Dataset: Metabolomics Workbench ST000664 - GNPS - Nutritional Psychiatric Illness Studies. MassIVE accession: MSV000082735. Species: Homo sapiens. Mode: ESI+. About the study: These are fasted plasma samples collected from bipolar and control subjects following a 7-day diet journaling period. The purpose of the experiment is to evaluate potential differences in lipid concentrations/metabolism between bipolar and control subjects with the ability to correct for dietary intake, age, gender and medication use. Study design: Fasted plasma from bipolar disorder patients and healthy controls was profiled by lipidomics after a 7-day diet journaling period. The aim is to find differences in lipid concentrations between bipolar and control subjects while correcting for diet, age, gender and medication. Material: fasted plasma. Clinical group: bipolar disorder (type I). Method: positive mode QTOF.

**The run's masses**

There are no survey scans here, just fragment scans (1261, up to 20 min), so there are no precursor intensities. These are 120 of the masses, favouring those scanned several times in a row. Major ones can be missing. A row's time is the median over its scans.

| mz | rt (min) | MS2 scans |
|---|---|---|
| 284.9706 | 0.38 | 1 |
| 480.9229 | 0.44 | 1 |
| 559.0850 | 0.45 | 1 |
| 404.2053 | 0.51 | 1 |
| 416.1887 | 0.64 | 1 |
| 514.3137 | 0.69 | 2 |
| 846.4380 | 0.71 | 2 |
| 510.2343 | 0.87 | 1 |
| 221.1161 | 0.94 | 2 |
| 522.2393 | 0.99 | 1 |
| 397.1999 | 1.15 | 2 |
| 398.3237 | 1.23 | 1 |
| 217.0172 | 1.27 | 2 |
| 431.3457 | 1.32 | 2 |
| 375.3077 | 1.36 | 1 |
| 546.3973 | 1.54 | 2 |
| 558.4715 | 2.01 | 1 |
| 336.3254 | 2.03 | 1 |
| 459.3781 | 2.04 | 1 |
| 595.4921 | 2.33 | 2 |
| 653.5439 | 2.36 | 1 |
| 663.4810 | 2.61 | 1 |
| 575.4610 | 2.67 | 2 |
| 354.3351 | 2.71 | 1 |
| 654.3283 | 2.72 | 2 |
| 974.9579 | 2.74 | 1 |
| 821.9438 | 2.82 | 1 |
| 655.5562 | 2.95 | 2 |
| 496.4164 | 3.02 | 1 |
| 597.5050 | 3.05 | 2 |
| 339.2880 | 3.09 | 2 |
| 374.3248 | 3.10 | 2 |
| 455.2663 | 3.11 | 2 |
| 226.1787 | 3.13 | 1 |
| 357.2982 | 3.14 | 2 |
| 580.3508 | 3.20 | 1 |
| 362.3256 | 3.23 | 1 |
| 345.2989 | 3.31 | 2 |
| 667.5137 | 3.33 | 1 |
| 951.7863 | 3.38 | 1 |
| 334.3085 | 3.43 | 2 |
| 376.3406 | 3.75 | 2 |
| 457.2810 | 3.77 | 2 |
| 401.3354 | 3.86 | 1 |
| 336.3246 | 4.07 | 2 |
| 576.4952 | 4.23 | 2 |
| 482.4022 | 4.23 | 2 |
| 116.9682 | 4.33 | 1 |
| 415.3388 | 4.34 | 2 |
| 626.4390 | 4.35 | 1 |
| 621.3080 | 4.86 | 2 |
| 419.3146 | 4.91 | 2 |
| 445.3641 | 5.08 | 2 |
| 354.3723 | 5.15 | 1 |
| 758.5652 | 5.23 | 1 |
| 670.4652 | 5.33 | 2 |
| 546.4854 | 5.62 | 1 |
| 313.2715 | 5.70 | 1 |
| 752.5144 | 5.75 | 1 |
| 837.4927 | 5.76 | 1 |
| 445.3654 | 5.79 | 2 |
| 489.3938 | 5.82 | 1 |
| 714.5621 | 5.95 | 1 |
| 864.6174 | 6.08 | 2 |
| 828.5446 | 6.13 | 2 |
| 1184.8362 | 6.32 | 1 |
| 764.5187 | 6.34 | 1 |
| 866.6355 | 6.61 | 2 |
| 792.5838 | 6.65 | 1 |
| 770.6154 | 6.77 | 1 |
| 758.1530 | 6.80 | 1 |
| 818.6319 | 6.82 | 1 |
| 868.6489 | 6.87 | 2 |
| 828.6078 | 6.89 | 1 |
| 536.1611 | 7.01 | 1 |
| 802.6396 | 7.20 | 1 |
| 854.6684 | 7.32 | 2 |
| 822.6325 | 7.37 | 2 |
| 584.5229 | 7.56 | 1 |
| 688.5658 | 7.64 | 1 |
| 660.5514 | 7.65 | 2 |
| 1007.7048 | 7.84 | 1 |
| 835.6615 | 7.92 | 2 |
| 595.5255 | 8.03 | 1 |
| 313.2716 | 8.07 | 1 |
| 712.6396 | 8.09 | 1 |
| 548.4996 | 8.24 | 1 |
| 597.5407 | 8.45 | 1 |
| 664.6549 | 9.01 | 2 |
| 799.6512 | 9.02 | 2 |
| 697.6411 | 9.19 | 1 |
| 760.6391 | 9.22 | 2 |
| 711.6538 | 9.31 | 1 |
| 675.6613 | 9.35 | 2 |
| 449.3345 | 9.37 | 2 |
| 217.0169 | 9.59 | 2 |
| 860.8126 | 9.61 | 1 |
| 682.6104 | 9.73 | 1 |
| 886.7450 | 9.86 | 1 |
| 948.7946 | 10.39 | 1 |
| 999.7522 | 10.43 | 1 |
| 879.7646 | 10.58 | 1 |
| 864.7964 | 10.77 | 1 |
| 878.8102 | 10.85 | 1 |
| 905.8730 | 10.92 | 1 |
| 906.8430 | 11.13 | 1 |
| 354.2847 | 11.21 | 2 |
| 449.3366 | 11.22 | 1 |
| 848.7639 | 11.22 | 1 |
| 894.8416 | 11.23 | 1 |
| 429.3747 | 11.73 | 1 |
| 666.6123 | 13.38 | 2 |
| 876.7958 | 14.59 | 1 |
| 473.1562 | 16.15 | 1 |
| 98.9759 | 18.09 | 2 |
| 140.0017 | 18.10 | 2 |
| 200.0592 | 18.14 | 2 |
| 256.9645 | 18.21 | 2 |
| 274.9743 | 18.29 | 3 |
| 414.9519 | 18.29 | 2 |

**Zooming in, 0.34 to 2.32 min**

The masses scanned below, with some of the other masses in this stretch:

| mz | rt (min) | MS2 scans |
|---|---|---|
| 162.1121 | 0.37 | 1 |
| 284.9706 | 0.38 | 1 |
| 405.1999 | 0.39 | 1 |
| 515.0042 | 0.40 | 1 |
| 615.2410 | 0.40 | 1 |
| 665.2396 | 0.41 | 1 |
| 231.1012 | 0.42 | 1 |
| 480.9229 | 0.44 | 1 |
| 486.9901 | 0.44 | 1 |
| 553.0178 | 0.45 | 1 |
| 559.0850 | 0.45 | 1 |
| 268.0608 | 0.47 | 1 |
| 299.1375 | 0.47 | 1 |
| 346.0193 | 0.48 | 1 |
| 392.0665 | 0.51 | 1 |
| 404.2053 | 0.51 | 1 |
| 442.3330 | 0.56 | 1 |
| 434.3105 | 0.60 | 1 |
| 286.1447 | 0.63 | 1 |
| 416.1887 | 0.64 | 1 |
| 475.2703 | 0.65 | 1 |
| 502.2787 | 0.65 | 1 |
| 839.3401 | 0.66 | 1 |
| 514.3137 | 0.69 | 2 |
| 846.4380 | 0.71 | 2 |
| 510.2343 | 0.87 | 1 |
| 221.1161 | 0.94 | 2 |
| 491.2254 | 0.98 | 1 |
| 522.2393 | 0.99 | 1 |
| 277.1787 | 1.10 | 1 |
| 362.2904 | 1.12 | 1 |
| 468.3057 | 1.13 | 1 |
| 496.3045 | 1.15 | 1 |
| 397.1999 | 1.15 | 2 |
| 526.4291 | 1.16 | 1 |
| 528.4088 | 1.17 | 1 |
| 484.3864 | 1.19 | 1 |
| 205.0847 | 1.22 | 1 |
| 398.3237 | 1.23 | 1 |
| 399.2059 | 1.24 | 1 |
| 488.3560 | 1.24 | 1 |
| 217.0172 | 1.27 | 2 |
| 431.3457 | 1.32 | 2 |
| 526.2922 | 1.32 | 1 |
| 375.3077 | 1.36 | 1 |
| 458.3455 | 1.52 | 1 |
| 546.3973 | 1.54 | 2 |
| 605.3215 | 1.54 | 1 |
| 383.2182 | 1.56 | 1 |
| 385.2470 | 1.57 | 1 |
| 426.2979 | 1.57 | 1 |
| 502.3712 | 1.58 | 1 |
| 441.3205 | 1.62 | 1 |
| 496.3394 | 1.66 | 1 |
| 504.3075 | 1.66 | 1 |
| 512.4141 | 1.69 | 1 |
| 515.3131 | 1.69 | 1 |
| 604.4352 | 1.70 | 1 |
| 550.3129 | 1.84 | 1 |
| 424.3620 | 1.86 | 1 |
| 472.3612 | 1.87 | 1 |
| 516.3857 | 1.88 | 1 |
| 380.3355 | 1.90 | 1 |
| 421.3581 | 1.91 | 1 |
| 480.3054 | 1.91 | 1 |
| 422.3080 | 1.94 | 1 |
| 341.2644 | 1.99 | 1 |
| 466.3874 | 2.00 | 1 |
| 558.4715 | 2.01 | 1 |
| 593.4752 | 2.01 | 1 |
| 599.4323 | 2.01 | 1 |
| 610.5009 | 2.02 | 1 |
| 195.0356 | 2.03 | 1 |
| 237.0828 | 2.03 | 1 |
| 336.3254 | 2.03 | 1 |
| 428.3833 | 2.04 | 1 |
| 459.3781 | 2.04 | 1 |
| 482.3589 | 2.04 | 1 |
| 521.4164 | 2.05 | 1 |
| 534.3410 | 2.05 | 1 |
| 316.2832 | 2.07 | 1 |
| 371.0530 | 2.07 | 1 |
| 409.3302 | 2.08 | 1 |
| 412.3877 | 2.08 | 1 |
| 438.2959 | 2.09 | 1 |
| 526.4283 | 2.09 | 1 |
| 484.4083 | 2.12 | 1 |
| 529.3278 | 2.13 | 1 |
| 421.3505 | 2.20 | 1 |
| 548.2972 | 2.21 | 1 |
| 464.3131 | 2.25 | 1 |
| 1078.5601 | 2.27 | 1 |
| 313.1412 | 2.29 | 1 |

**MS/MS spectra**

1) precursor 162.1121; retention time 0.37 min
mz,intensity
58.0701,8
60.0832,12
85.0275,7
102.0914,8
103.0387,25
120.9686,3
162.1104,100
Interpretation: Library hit: Carnitine; C7H15NO3; [M+H]+; C[N+](C)(C)CC(O)CC(=O)[O-].
Peak formulas, by exact mass: 85.0275 C4H5O2+ acylcarnitine marker | 102.0914 C5H12NO+ | 103.0387 C4H7O3+

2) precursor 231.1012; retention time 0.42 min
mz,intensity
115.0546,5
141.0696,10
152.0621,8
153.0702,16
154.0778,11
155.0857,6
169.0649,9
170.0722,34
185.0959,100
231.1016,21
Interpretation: Likely formula C14H14O3 ([M+H]+, ion C14H15O3+). Confidence 0.99. Class: Naphthalenes.
Peak formulas, by exact mass: 115.0546 C9H7+ | 141.0696 C11H9+ | 153.0702 C12H9+ | 154.0778 C12H10+• | 155.0857 C12H11+ | 169.0649 C12H9O+ | 170.0722 C12H10O+• | 185.0959 C13H13O+ | 231.1016 precursor

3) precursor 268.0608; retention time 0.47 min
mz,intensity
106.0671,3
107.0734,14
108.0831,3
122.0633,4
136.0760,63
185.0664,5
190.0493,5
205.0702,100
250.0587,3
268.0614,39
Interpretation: [M+H]+ of C10H12F3NO2S; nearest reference Cc1c(OCC(F)(F)F)ccnc1CS(C)=O, or a close isomer.
Peak formulas, by exact mass: 106.0671 C4H9FNO+ | 108.0831 C4H11FNO+ | 122.0633 C4H12NOS+ | 190.0493 C8H10F2NS+ | 205.0702 C9H10F3NO+• | 268.0614 precursor

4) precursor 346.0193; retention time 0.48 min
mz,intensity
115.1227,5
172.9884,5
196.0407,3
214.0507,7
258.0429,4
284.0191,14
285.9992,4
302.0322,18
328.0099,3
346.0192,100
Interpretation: Precursor loses H2O to 328.0099, CO2 to 302.0322, C2H4O2 to 285.9992. By mass alone: 115.1227 C6H15N2+. No confident formula. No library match.

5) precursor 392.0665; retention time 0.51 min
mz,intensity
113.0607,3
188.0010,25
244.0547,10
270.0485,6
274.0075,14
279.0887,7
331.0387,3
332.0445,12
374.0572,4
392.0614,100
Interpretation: Precursor loses H2O to 374.0572. By mass alone: 113.0607 C6H9O2+. No confident formula. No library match.

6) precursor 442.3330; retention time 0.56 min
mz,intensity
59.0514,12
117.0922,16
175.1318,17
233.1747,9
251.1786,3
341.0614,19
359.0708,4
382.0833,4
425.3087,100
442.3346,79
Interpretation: Precursor loses NH3 to 425.3087. By mass alone: 117.0922 C6H13O2+. No confident formula. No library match.

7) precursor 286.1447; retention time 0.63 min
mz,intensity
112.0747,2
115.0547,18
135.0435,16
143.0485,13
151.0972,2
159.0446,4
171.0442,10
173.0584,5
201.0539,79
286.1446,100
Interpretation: Composition C17H20NO3+; not identified further. Confidence 1.00.
Peak formulas, by exact mass: 115.0547 C9H7+ | 135.0435 C8H7O2+ | 143.0485 C10H7O+ | 159.0446 C10H7O2+ | 171.0442 C11H7O2+ | 201.0539 C12H9O3+ | 286.1446 precursor

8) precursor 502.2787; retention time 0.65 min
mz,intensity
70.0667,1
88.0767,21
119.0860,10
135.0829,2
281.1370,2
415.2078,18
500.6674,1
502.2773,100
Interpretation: By mass alone: 119.0860 C9H11+, 88.0767 C4H10NO+. No confident formula. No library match.

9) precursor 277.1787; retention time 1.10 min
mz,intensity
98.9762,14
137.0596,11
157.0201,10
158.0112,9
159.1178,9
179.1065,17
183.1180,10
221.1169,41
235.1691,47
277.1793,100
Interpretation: Likely formula C17H24O3 ([M+H]+, ion C17H25O3+). Confidence 0.93.
Peak formulas, by exact mass: 137.0596 C8H9O2+ | 159.1178 C12H15+ | 179.1065 C11H15O2+ | 183.1180 C14H15+ | 221.1169 C13H17O3+ | 235.1691 C15H23O2+ | 277.1793 precursor

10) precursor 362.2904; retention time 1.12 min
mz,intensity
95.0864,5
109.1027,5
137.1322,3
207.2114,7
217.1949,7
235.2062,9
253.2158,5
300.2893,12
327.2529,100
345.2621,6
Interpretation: A weak lead: MG 16:1;O, C19H36O5, [M+NH4]+. Confidence 0.79.
Peak formulas, by exact mass: 95.0864 C7H11+ | 217.1949 C16H25+ | 235.2062 C16H27O+ | 253.2158 C16H29O2+ | 300.2893 C18H38NO2+ | 327.2529 C19H35O4+ | 345.2621 C19H37O5+

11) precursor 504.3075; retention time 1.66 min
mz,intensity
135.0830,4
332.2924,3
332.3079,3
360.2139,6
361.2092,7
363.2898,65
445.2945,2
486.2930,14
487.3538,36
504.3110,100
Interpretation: LPE 20:3, C25H46NO7P, [M+H]+; lysophosphatidylethanolamine by its class-specific fragments.
Peak formulas, by exact mass: 360.2139 C14H35NO7P+ | 363.2898 C23H39O3+ | 504.3110 precursor

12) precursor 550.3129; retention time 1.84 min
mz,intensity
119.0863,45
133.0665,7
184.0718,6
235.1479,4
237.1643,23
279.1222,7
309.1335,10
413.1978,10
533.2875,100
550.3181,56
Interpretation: Precursor loses NH3 to 533.2875. By mass alone: 119.0863 C9H11+. Ranked ion formulas (unconfirmed): C25H48N3O8S+ 0.14. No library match.

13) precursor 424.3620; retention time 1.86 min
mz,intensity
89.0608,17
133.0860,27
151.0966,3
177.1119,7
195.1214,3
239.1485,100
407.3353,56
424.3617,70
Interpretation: Likely Laureth-5, CCCCCCCCCCCCOCCOCCOCCOCCOCCO or a close isomer (C22H46O6, [M+NH4]+). Confidence 0.78.
Peak formulas, by exact mass: 239.1485 C10H23O6+ | 407.3353 C22H47O6+ | 424.3617 precursor

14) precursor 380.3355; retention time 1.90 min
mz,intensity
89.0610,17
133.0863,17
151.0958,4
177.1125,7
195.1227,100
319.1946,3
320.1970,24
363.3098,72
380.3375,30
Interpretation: Likely 3,6,9,12-Tetraoxatetracosan-1-ol, CCCCCCCCCCCCOCCOCCOCCOCCO or a close isomer (C20H42O5, [M+NH4]+). Confidence 0.79. Class: Organooxygen compounds.
Peak formulas, by exact mass: 151.0958 C6H15O4+ | 195.1227 C8H19O5+ | 363.3098 C20H43O5+ | 380.3375 precursor

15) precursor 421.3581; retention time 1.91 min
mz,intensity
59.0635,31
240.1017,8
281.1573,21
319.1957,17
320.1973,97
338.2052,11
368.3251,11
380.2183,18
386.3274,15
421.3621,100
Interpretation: Ion formula probably C22H49N2O5+. This ion alone may not settle the call. Much of the strong signal is not assigned to this ion.

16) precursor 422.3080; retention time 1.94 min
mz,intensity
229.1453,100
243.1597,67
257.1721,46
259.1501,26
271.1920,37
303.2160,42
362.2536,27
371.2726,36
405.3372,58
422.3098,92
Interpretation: No confident formula. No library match.

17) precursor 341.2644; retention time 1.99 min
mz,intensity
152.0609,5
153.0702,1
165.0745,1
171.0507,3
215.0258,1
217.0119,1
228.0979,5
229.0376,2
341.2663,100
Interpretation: Composition C18H38NaO4+; not identified further. This ion alone may not settle the call.

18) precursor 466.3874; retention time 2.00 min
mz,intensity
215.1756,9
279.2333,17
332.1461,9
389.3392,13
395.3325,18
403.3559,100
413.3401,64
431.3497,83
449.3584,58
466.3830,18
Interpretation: A weak lead: FA 28:4;O2, C28H48O4, [M+NH4]+. Confidence 0.57.
Peak formulas, by exact mass: 279.2333 C18H31O2+ | 389.3392 C26H45O2+ | 395.3325 C28H43O+ | 403.3559 C27H47O2+ | 413.3401 C28H45O2+ | 431.3497 C28H47O3+

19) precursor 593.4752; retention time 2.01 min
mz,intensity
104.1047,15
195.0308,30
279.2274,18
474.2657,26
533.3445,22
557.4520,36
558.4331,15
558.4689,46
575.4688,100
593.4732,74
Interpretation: Composition C36H65O6+; not identified further. A better scan would help confirm this.

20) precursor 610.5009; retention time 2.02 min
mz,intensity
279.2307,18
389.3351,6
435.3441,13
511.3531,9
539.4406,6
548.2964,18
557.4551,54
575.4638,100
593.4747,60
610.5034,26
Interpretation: Likely formula C36H64O6 ([M+NH4]+, ion C36H68NO6+). A better scan would help confirm this. Confidence 0.91.
Peak formulas, by exact mass: 279.2307 C18H31O2+ | 557.4551 C36H61O4+ | 575.4638 C36H63O5+ | 593.4747 C36H65O6+ | 610.5034 precursor

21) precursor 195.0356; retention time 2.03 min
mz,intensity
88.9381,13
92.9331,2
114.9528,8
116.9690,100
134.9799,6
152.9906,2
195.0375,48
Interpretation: Likely inorganic or metal-containing ion. Confidence 0.80.

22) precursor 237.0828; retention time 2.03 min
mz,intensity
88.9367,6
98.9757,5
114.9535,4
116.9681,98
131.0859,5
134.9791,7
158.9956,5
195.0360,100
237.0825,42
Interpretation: Likely inorganic or metal-containing ion. Confidence 0.93.

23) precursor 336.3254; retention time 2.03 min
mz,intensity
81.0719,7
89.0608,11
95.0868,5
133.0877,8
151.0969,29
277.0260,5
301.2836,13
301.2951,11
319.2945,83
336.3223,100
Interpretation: By mass alone: 89.0608 C4H9O2+. No confident formula. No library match.

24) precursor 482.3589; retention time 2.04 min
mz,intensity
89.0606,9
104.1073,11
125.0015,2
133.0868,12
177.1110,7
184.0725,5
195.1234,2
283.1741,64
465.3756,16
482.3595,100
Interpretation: Ion formula probably C24H53NO6P+.

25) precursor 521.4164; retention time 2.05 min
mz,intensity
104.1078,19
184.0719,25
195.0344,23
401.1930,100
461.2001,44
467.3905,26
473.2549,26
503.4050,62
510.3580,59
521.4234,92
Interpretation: Ion formula probably C32H57O5+. A better scan would help confirm this.

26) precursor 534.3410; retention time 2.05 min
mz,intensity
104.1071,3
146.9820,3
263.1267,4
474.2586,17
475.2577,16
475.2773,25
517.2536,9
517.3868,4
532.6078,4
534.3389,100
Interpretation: By mass alone: 104.1071 C5H14NO+. No confident formula. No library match.

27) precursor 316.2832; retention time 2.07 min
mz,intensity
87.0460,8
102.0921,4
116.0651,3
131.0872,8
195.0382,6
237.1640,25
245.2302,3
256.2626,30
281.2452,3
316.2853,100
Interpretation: Composition C18H38NO3+; not identified further. A better scan would help confirm this.

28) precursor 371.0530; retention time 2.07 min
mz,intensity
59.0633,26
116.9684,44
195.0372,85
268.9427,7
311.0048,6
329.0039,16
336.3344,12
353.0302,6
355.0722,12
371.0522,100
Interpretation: Likely metal adduct ion. Confidence 0.78.

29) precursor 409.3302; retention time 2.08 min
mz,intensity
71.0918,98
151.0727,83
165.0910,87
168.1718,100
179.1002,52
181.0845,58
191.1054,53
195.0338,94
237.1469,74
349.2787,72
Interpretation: No confident formula. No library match.

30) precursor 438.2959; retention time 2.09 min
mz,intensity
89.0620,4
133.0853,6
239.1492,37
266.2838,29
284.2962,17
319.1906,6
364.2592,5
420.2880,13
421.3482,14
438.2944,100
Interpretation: Precursor loses H2O to 420.2880. Ranked ion formulas (unconfirmed): C21H45NO6P+ 0.89. Top candidate: [M+H]+ of C21H44NO6P. Under C21H45NO6P+: peaks explained: 420.2880 C21H43NO5P+, 364.2592 C18H39NO4P+, 284.2962 C18H38NO+, 266.2838 C18H36N+. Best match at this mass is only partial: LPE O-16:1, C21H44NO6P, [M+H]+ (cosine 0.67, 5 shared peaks).

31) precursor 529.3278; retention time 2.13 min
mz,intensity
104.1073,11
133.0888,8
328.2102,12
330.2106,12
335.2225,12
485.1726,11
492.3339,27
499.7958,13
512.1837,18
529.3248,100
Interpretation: By mass alone: 104.1073 C5H14NO+. No confident formula. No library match.

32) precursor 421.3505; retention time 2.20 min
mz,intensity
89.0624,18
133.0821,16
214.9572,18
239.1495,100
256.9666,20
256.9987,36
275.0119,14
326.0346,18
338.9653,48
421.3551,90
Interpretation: Composition C23H49O6+; not identified further. A better scan would help confirm this.

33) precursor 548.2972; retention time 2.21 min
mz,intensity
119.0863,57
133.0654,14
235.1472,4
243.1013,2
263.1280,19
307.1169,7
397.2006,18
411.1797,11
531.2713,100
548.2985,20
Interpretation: Likely formula C33H38O6 ([M+NH4]+, ion C33H42NO6+). Confidence 0.90.
Peak formulas, by exact mass: 119.0863 C9H11+ | 133.0654 C9H9O+ | 263.1280 C15H19O4+ | 307.1169 C16H19O6+ | 397.2006 C24H29O5+ | 411.1797 C24H27O6+ | 531.2713 C33H39O6+ | 548.2985 precursor

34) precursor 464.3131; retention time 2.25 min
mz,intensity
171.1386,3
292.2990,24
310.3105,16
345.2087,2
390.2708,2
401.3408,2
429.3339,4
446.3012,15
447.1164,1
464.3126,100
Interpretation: Likely the lipid LPE O-18:2 (C23H46NO6P, [M+H]+). Confidence 0.83.
Peak formulas, by exact mass: 171.1386 C10H19O2+ | 292.2990 C20H38N+ | 310.3105 C20H40NO+ | 446.3012 C23H45NO5P+ | 464.3126 precursor

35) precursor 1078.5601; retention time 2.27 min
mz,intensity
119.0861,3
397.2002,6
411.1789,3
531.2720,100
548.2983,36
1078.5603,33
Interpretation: Comes out with scan 33, and the two masses fit one molecule, C33H38O6, as [M+NH4]+ there and [2M+NH4]+ here. So this ion is probably C66H80NO12+.

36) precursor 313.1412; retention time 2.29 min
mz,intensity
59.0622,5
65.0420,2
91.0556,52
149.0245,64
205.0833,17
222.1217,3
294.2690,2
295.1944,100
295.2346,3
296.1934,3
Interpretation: Composition C19H21O4+; not identified further. A better scan would help confirm this.

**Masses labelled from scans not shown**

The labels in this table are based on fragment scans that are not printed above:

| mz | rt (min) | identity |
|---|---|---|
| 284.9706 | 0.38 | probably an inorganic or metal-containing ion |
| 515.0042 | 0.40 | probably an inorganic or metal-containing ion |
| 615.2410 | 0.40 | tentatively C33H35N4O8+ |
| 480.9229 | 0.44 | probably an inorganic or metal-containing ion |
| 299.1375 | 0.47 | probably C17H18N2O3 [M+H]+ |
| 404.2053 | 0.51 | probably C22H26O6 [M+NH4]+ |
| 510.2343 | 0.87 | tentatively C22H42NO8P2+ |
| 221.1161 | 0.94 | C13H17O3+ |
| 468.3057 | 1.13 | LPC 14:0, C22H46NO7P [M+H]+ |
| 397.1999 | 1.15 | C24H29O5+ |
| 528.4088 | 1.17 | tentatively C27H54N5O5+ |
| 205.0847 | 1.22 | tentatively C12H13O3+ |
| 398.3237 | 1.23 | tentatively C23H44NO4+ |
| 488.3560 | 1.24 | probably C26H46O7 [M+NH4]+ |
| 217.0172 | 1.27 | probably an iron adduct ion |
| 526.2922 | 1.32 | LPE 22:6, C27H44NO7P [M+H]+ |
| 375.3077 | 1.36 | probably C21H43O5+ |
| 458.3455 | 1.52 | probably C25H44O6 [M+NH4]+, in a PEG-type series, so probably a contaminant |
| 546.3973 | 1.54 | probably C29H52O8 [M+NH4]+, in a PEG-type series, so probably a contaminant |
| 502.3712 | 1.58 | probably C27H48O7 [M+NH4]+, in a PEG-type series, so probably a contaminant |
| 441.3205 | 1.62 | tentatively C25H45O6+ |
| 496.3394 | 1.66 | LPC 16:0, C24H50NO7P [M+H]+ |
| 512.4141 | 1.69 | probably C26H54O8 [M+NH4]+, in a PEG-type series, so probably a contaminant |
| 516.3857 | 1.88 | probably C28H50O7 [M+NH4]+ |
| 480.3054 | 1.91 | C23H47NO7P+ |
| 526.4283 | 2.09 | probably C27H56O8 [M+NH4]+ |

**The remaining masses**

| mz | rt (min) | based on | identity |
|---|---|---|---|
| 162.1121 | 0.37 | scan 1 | putatively Carnitine, C7H15NO3 [M+H]+ |
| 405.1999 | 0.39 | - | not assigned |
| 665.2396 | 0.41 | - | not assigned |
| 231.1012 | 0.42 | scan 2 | probably C14H14O3 [M+H]+ |
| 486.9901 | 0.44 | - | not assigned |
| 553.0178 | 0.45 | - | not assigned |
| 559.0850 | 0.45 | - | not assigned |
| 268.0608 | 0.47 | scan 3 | tentatively Cc1c(OCC(F)(F)F)ccnc1CS(C)=O or an isomer, C10H12F3NO2S [M+H]+ |
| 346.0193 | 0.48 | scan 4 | not assigned |
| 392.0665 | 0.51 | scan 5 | not assigned |
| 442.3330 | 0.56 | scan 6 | not assigned |
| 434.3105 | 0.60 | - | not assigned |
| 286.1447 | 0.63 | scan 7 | C17H20NO3+ |
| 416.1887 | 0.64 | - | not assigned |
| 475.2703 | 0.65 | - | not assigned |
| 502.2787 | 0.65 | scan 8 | not assigned |
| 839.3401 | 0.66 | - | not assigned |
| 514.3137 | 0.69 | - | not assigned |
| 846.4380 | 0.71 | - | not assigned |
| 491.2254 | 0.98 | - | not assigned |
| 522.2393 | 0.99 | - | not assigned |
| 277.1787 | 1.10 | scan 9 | probably C17H24O3 [M+H]+ |
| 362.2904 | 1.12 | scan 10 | tentatively MG 16:1;O, C19H36O5 [M+NH4]+ |
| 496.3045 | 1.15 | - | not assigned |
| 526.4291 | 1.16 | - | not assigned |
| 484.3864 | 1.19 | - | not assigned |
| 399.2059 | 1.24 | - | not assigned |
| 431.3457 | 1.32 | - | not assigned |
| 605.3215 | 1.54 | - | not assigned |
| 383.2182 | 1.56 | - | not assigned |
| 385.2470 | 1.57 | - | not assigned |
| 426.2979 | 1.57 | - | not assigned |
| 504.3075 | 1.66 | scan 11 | LPE 20:3, C25H46NO7P [M+H]+ |
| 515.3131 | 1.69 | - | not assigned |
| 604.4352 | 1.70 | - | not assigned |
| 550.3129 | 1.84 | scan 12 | not assigned |
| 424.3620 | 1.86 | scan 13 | likely Laureth-5 or an isomer, C22H46O6 [M+NH4]+, usually a lab contaminant |
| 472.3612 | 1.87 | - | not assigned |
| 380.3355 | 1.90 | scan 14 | likely 3,6,9,12-Tetraoxatetracosan-1-ol or an isomer, C20H42O5 [M+NH4]+, usually a lab contaminant |
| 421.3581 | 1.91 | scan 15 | tentatively C22H49N2O5+ (the spectrum may be mixed) |
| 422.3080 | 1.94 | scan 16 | not assigned |
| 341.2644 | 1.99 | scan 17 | probably C18H38NaO4+ |
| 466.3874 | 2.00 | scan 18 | tentatively FA 28:4;O2, C28H48O4 [M+NH4]+ |
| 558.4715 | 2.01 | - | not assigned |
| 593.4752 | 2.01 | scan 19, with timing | probably [M+H]+ of the molecule that gives 610.5009 (C36H64O6) |
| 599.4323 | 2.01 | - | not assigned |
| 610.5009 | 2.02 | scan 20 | probably C36H64O6 [M+NH4]+ |
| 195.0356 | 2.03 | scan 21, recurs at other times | probably an inorganic or metal-containing ion (perhaps background, or a peak's tail) |
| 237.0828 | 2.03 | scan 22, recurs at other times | probably an inorganic or metal-containing ion (perhaps background, or a peak's tail) |
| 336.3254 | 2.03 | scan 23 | not assigned |
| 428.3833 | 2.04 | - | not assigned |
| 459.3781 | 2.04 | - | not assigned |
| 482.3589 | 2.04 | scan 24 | tentatively C24H53NO6P+ |
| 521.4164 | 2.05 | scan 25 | tentatively C32H57O5+ |
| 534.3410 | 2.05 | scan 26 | not assigned |
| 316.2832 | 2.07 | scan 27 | probably C18H38NO3+ |
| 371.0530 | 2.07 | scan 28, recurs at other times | probably a metal adduct ion (perhaps background, or a peak's tail) |
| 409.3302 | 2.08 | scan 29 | not assigned |
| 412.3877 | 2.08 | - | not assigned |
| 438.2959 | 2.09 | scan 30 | not assigned |
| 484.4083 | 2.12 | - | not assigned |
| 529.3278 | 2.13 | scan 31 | not assigned |
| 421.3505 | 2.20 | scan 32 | probably C23H49O6+ |
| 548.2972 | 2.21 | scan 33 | probably C33H38O6 [M+NH4]+ |
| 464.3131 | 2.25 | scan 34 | likely LPE O-18:2, C23H46NO6P [M+H]+ |
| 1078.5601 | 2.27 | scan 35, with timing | probably [2M+NH4]+ of the molecule that gives 548.2972 (C33H38O6) |
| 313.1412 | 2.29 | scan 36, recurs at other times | probably C19H21O4+ (perhaps background, or a peak's tail) |

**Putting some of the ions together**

- At 2.02 min, 2 masses probably come from one molecule, C36H64O6: 610.5009 [M+NH4]+ and 593.4752 [M+H]+.
- At 2.21 min, 2 masses probably come from one molecule, C33H38O6: 548.2972 [M+NH4]+ and 1078.5601 [2M+NH4]+.